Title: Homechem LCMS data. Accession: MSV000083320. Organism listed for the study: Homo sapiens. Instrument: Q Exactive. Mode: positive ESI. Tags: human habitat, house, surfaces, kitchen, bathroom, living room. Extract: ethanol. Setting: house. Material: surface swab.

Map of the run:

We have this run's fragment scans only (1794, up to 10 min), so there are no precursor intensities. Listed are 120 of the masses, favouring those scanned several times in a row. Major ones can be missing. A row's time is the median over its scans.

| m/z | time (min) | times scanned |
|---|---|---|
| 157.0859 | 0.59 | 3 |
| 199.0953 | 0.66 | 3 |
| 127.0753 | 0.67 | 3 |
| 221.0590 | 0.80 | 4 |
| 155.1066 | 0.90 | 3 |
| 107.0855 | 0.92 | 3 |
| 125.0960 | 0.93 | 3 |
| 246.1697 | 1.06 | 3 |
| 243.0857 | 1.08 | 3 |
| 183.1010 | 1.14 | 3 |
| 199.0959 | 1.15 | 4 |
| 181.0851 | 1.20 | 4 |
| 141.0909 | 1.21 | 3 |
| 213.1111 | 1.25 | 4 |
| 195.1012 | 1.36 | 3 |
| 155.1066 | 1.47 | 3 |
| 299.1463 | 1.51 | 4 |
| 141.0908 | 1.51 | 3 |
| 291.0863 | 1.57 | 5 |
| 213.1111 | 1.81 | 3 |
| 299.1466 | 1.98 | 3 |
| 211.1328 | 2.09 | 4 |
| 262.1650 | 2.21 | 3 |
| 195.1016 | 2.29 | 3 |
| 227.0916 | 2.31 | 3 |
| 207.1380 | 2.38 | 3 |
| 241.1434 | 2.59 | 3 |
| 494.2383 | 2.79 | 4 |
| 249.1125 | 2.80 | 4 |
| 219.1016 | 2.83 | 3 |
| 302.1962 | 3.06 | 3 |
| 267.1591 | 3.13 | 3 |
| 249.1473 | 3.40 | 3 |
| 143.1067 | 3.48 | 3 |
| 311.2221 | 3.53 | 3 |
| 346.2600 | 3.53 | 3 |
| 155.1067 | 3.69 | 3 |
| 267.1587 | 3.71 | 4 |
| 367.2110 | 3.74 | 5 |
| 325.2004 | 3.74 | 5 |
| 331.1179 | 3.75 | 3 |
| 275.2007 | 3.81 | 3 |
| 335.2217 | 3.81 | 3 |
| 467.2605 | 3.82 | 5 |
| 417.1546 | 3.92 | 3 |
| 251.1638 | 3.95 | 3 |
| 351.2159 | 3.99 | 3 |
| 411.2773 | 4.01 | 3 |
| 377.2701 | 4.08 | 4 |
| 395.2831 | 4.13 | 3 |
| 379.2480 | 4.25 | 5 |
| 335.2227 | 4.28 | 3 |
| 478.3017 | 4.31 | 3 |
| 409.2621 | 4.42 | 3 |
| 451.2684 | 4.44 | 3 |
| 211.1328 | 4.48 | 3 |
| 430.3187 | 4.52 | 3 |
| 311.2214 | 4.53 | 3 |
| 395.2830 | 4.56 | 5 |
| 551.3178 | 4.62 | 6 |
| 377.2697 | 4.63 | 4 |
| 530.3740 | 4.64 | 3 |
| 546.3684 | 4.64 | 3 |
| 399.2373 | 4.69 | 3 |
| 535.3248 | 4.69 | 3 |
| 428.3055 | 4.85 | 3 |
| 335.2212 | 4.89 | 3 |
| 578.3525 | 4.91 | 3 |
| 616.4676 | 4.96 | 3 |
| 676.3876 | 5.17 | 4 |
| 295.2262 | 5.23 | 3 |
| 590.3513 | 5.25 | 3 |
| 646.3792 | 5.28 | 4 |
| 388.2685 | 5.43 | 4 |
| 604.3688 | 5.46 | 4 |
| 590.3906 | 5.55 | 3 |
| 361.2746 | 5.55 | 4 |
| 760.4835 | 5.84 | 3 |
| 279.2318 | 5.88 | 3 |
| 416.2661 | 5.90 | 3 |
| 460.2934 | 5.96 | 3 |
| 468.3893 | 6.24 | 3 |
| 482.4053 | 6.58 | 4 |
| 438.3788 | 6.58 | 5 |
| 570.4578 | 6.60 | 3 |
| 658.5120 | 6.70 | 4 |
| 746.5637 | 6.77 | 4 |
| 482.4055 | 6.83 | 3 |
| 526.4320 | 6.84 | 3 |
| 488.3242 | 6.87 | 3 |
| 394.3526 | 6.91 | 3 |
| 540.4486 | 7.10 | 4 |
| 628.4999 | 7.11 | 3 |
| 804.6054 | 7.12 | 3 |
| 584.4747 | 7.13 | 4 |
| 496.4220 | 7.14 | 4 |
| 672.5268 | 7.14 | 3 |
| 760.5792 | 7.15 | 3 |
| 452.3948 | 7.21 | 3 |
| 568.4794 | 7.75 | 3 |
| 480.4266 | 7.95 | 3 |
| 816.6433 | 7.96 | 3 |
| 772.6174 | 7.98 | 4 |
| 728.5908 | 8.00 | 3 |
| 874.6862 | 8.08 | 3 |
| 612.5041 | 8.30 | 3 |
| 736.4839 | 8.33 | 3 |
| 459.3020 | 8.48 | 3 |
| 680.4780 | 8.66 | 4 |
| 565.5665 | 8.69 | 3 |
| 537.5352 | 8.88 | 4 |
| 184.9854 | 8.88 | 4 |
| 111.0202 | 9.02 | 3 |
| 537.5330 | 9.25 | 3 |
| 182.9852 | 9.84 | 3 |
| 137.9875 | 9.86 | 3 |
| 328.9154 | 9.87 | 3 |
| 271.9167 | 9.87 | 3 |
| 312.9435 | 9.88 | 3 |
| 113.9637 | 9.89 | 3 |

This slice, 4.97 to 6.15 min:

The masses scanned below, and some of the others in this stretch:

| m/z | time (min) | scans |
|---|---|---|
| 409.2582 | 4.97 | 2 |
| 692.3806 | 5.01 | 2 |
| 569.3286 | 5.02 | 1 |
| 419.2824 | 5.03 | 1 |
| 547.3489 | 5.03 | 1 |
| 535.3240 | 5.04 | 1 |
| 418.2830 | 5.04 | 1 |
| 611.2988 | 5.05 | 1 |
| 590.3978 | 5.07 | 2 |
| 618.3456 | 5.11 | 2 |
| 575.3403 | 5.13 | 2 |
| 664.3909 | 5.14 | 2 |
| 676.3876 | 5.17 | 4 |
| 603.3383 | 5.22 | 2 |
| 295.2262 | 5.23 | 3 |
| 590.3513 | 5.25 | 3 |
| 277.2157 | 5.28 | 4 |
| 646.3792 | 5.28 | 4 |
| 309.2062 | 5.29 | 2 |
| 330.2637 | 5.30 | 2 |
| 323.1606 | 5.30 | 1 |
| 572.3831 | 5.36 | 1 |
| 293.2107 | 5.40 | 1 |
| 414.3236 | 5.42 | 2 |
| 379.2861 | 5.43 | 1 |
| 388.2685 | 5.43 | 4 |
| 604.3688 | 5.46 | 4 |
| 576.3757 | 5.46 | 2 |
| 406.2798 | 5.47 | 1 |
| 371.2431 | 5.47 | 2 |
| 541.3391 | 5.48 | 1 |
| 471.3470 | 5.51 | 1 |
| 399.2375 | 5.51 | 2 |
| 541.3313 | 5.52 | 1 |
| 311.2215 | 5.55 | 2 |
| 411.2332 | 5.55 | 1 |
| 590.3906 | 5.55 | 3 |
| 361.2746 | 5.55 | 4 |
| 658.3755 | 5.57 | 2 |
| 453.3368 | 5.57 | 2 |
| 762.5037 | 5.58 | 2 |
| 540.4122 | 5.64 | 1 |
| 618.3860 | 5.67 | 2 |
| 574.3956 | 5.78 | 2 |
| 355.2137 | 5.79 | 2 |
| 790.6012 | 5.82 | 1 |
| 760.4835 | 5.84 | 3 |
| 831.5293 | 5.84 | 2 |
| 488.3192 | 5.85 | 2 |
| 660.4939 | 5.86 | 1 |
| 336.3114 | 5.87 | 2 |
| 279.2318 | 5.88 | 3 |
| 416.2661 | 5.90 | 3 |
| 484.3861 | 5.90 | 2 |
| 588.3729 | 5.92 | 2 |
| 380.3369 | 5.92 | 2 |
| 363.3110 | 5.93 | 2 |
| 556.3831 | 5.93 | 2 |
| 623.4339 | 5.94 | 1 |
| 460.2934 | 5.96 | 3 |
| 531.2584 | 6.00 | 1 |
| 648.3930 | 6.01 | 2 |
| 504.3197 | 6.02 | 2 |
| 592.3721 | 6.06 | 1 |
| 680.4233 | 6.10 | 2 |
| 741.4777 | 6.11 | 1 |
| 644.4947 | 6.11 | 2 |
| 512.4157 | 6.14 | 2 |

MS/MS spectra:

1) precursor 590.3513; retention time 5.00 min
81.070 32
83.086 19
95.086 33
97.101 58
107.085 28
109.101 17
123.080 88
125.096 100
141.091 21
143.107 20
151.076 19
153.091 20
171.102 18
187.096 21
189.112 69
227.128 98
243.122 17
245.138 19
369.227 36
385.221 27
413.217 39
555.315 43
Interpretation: Tentative composition C29H52NO11+. Estimated probability 0.67.

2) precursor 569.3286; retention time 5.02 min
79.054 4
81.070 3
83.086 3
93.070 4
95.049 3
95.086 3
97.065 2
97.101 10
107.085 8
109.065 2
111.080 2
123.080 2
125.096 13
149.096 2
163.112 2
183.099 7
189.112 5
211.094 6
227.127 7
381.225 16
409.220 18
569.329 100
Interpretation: Tentative composition C28H50NaO10+.

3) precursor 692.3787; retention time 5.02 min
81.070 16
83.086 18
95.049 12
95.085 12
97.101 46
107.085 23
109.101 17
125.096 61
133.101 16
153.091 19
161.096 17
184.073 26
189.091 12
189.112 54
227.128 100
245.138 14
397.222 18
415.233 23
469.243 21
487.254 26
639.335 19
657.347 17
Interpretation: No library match. No confident formula. Low-mass fragments fit 125.096 C8H13O+, 109.101 C8H13+, 107.085 C8H11+, 97.101 C7H13+, 83.086 C6H11+.

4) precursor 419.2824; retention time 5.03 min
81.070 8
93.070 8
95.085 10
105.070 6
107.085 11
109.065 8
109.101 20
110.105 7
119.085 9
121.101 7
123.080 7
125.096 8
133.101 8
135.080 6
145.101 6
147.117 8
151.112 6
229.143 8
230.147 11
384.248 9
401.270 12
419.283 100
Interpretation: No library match. No confident formula. Low-mass fragments fit 125.096 C8H13O+, 119.085 C9H11+, 109.101 C8H13+, 107.085 C8H11+, 95.085 C7H11+.

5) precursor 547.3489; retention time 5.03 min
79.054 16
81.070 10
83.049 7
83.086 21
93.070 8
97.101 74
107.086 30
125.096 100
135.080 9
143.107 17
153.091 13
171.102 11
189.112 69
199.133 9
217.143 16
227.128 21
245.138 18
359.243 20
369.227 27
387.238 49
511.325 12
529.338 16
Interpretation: Fragment formulas: 387.238 C20H35O7+, 189.112 C9H17O4+, 125.096 C8H13O+, 97.101 C7H13+. Ion C28H51O10+, likely [M+H]+ of C28H50O10; structure open. Estimated probability 0.83.

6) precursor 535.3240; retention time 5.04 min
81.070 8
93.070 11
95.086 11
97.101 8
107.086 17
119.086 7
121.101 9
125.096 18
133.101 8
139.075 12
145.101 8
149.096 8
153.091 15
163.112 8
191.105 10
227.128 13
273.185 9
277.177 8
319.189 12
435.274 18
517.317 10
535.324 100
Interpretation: Tentative composition C30H47O8+. A better scan would help confirm this. Estimated probability 0.60.
Structure candidates for C30H46O8 [M+H]+, most likely first: Cucurbitacin H, CC1(C)C(=O)C(O)CC2C1=CCC1C2(C)C(=O)CC2(C)C(C(C)(O)C(=O)CC(O)C(C)(C)O)C(O)CC12C (0.08); CC(C)(O)C(O)CC(=O)C(C)(O)C1C(O)CC2(C)C3CC=C4C(CC(=O)C(O)C4(C)C)C3(C)C(=O)CC12C (0.06); something else (0.86)

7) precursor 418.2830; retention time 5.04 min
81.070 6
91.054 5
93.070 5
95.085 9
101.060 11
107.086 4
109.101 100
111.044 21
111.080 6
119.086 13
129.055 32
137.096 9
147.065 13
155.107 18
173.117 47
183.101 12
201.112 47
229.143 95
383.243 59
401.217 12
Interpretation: Tentative composition C18H44NO7S+. Another ion of the same compound would help confirm this. Estimated probability 0.57.

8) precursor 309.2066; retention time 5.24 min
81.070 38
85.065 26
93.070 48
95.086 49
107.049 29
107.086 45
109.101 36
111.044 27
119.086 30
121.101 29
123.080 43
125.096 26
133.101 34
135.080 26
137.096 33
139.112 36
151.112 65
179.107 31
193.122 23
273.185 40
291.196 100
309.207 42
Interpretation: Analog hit: FA 18:2;O3 | [M+H-2H2O]+ | delta +15.9949 | +O. That gives C18H29O4+. Treat the relationship as a lead only.

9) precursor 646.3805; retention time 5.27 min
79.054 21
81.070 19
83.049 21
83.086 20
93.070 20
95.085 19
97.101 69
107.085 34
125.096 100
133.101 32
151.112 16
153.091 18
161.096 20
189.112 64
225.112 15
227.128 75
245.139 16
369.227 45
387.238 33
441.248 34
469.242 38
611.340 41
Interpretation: Composition C32H56NO12+; not identified further. Another ion of the same compound would help confirm this. Estimated probability 0.91.

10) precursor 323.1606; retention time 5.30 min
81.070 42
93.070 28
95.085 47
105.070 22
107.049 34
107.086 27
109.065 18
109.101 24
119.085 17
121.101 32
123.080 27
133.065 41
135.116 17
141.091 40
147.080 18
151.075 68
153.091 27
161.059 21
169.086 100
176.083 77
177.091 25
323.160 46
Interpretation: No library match. Ranked ion formulas (unconfirmed): C16H23N2O5+ 0.38; C14H28O6P+ 0.09. Low-mass fragments fit 141.091 C8H13O2+, 121.101 C9H13+, 107.049 C7H7O+, 95.085 C7H11+, 81.070 C6H9+.

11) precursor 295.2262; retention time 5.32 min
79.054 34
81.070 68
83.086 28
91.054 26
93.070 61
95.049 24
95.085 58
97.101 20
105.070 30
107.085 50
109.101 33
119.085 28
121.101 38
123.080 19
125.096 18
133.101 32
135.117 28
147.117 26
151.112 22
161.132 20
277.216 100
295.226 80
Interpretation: Composition C18H31O3+; not identified further. Estimated probability 1.00.

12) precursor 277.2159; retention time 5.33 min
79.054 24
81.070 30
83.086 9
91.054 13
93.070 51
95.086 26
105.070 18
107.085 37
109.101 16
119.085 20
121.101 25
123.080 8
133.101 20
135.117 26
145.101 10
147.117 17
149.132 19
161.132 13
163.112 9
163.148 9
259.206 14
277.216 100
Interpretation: Fragments: 107.085 C8H11+, 95.086 C7H11+, 93.070 C7H9+, 81.070 C6H9+. Composition C18H29O2+; not identified further. Estimated probability 1.00.

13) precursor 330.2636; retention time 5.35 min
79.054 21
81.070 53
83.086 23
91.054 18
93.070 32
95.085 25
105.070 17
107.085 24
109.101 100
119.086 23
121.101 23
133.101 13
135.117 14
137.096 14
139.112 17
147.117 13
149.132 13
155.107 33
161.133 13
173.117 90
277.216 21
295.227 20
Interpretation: Composition C18H36NO4+; not identified further. Estimated probability 1.00.

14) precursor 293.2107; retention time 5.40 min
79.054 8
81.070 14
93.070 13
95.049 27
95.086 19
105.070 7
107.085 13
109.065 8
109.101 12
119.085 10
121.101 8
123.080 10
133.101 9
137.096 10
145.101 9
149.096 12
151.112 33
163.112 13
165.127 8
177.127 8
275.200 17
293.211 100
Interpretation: Fragment formulas: 275.200 C18H27O2+, 163.112 C11H15O+, 151.112 C10H15O+, 95.086 C7H11+, 95.049 C6H7O+, 81.070 C6H9+. Composition C18H29O3+; not identified further. Estimated probability 1.00.

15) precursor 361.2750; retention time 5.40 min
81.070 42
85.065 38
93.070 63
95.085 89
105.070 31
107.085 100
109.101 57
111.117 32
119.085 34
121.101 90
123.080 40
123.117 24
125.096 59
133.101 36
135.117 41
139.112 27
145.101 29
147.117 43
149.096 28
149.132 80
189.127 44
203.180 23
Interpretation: Composition C23H37O3+; not identified further. Estimated probability 0.99.

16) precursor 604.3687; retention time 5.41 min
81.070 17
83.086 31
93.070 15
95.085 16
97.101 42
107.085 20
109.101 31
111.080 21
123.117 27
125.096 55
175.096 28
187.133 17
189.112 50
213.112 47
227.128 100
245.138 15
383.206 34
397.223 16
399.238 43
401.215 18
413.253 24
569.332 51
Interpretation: Ion C30H54NO11+, likely [M+NH4]+ of C30H50O11; structure open. Estimated probability 0.97. Class: Glycerolipids.

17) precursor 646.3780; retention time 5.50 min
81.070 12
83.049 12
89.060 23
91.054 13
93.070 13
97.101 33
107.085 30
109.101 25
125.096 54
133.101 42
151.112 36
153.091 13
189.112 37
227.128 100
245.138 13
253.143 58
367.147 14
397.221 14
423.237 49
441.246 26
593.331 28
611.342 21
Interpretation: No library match. Ranked ion formulas (unconfirmed): C32H56NO12+ 0.20. Precursor loses H2O + NH3 to 611.342. Low-mass fragments fit 151.112 C10H15O+, 133.101 C10H13+, 125.096 C8H13O+, 107.085 C8H11+, 97.101 C7H13+.

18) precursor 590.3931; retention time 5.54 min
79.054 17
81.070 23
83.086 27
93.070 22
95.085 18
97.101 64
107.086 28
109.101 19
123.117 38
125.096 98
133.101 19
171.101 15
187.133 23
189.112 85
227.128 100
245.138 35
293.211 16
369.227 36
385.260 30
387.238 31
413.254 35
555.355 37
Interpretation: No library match. No confident formula. Precursor loses H2O + NH3 to 555.355. Low-mass fragments fit 125.096 C8H13O+, 123.117 C9H15+, 107.086 C8H11+, 97.101 C7H13+, 83.086 C6H11+.

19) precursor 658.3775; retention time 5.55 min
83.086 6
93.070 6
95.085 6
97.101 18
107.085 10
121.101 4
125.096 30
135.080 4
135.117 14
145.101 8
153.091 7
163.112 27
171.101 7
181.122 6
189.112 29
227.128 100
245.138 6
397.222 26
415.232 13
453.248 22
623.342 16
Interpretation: Ion C33H56NO12+, likely [M+NH4]+ of C33H52O12; structure open. A better scan would help confirm this. Estimated probability 0.70.

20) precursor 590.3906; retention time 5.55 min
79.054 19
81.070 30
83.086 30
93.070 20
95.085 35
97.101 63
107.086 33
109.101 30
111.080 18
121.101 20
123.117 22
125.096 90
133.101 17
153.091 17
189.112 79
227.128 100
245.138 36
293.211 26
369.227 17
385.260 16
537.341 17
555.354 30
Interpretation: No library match. Ranked ion formulas (unconfirmed): C30H56NO10+ 0.53. Assuming C30H56NO10+: fragments: 245.138 C12H21O5+, 227.128 C12H19O4+, 189.112 C9H17O4+, 125.096 C8H13O+, 97.101 C7H13+, 95.085 C7H11+. Precursor loses H2O + NH3 to 555.354.

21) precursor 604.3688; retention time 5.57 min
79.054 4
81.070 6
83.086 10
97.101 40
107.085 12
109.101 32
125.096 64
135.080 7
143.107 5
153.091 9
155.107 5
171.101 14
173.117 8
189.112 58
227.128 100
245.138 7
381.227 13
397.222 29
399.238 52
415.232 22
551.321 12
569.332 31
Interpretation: Tentative composition C30H54NO11+.

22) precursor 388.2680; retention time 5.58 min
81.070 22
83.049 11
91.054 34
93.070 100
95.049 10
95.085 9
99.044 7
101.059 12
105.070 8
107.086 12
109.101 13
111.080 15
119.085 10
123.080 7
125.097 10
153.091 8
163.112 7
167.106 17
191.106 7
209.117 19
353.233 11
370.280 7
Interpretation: Tentative composition C20H38NO6+. A better scan would help confirm this. Estimated probability 0.86.

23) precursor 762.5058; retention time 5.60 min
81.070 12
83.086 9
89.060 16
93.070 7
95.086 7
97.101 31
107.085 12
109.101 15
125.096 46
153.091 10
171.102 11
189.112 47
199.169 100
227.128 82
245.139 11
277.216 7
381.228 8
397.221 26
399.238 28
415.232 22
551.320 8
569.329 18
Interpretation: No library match. No confident formula. Low-mass fragments fit 125.096 C8H13O+, 109.101 C8H13+, 107.085 C8H11+, 97.101 C7H13+, 89.060 C4H9O2+.

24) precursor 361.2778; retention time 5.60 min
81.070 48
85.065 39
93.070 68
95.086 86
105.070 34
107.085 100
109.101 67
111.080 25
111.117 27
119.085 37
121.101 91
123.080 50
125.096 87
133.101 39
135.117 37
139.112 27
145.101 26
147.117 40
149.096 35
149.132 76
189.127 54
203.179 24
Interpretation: Ion C19H38NO5+, likely [M+NH4]+ of C19H34O5; structure open. What was isolated is the M+1 isotope of that ion. Estimated probability 0.71.

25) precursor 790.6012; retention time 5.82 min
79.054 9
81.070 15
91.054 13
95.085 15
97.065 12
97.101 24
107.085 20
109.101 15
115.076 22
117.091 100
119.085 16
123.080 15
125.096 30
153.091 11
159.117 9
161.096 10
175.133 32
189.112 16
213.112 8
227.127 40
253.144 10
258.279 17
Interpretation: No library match. No confident formula. Low-mass fragments fit 125.096 C8H13O+, 117.091 C6H13O2+, 115.076 C6H11O2+, 107.085 C8H11+, 97.101 C7H13+.

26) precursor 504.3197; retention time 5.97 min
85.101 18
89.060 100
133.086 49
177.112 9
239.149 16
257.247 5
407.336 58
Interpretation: [M+NH4]+ of C22H46O9S; probably C12-alkyl-5-ethoxy-sulfate, CCCCCCCCCCCCOCCOCCOCCOCCOCCOS(=O)(=O)O or a near isomer. Estimated probability 0.74.

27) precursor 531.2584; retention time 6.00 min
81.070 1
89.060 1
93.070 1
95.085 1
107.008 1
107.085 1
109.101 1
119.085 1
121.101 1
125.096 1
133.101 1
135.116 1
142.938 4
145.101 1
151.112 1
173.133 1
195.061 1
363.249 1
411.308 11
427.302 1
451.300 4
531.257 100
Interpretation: Elutes with scan 26, and together they fit one molecule, C22H46O9S, as [M+NH4]+ there and [M+2Na-H]+ here. Without that clue: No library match. No confident formula. Low-mass fragments fit 151.112 C10H15O+, 119.085 C9H11+, 107.085 C8H11+, 95.085 C7H11+, 89.060 C4H9O2+.

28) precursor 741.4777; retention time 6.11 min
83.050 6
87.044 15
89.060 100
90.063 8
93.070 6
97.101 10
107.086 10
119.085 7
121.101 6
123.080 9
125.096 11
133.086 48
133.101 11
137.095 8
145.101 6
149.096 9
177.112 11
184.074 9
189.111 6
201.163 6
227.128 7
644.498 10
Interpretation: Tentative composition C40H69O12+. Estimated probability 0.59.
Structure candidates for C40H68O12 [M+H]+, most likely first: Phthoramycin, CCC(O)CC1OC2(CCC1C)CC1OC(=O)C=CC(C)(O)C(O)C(C)C(O)CC(O)C(C)(O)CCCC=CC3CC(C)COC3(O)CC(O2)C1C (0.10); something else (0.90)

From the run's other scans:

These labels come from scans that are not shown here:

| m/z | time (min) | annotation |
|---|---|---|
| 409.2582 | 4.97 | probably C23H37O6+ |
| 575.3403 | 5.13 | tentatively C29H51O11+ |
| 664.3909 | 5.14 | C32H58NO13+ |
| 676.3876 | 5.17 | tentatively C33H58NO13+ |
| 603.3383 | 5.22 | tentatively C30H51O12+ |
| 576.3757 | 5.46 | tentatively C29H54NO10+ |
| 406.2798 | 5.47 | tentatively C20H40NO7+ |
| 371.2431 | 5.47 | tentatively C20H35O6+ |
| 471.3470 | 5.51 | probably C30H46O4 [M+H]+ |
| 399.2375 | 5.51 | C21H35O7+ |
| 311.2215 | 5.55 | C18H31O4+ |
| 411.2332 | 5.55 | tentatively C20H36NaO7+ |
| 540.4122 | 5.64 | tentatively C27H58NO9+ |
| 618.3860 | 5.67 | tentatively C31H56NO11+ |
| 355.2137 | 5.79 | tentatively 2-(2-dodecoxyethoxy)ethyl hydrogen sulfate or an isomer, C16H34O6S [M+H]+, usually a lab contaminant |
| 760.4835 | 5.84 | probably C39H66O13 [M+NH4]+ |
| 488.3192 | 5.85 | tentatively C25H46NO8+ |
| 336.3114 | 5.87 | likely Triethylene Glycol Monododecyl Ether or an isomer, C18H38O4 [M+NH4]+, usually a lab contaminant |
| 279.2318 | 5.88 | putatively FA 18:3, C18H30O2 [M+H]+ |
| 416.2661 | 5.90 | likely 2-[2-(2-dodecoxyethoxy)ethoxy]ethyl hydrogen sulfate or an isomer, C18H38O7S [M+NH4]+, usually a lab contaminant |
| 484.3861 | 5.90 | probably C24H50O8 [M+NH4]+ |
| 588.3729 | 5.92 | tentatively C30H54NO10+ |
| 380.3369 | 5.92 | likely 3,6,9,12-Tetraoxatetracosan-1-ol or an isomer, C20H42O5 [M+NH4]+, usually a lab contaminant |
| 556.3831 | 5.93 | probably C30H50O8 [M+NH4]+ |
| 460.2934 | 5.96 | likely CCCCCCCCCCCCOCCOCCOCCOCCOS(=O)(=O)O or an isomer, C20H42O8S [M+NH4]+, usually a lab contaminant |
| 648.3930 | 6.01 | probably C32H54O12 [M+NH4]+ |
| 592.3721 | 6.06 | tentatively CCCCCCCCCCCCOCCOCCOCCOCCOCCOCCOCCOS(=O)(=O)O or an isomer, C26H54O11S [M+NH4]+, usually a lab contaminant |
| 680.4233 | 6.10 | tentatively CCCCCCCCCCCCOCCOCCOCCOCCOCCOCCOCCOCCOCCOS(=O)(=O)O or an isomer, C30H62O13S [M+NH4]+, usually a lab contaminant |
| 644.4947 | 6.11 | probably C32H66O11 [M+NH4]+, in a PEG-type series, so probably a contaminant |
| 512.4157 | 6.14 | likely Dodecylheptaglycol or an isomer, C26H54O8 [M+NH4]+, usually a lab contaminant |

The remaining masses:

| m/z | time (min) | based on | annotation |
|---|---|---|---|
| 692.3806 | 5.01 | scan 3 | unassigned |
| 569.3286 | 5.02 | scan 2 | tentatively C28H50NaO10+ |
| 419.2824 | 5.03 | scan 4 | unassigned |
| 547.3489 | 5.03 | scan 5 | probably C28H50O10 [M+H]+ |
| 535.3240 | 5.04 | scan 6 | tentatively C30H47O8+ |
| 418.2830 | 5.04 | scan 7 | tentatively C18H44NO7S+ |
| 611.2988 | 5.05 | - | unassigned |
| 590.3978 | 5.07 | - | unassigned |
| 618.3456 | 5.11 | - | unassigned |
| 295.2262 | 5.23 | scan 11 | C18H31O3+ |
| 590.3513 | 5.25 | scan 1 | tentatively C29H52NO11+ |
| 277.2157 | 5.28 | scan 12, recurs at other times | C18H29O2+ (perhaps background, or a peak's tail) |
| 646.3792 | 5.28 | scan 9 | probably C32H56NO12+ |
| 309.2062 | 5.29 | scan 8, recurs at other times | C18H29O4+ (perhaps background, or a peak's tail) |
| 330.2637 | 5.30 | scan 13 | C18H36NO4+ |
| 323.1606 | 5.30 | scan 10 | unassigned |
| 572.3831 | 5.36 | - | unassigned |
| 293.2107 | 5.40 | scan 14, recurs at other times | C18H29O3+ (perhaps background, or a peak's tail) |
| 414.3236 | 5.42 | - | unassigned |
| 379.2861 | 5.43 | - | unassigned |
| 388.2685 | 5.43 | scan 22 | tentatively C20H38NO6+ |
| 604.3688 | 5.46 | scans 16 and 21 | probably C30H50O11 [M+NH4]+ |
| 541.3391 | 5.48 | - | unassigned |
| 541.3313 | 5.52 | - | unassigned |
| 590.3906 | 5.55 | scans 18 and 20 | unassigned |
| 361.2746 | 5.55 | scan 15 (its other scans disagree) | C23H37O3+ |
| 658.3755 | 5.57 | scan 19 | probably C33H52O12 [M+NH4]+ |
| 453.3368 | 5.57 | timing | probably [M+H-H2O]+ of the molecule that gives 471.3470 (C30H46O4) |
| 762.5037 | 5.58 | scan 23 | unassigned |
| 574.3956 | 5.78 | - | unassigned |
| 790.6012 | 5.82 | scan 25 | unassigned |
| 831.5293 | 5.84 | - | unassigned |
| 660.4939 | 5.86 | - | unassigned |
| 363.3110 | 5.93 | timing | probably [M+H]+ of the molecule that gives 380.3369 (likely 3,6,9,12-Tetraoxatetracosan-1-ol or an isomer), usually a lab contaminant |
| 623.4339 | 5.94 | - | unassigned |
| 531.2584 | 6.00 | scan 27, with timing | probably [M+2Na-H]+ of the molecule that gives 504.3197 (likely C12-alkyl-5-ethoxy-sulfate or an isomer), usually a lab contaminant |
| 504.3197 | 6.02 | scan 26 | likely C12-alkyl-5-ethoxy-sulfate or an isomer, C22H46O9S [M+NH4]+, usually a lab contaminant |
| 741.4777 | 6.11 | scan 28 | tentatively C40H69O12+ |

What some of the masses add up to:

- At 5.51 min, 2 masses probably come from one molecule, C30H46O4: 471.3470 [M+H]+ and 453.3368 [M+H-H2O]+.
- At 5.92 min, 2 masses probably come from one molecule, likely 3,6,9,12-Tetraoxatetracosan-1-ol or an isomer (C20H42O5), usually a lab contaminant: 380.3369 [M+NH4]+ and 363.3110 [M+H]+.
- At 6.02 min, 2 masses probably come from one molecule, likely C12-alkyl-5-ethoxy-sulfate or an isomer (C22H46O9S), usually a lab contaminant: 504.3197 [M+NH4]+ and 531.2584 [M+2Na-H]+.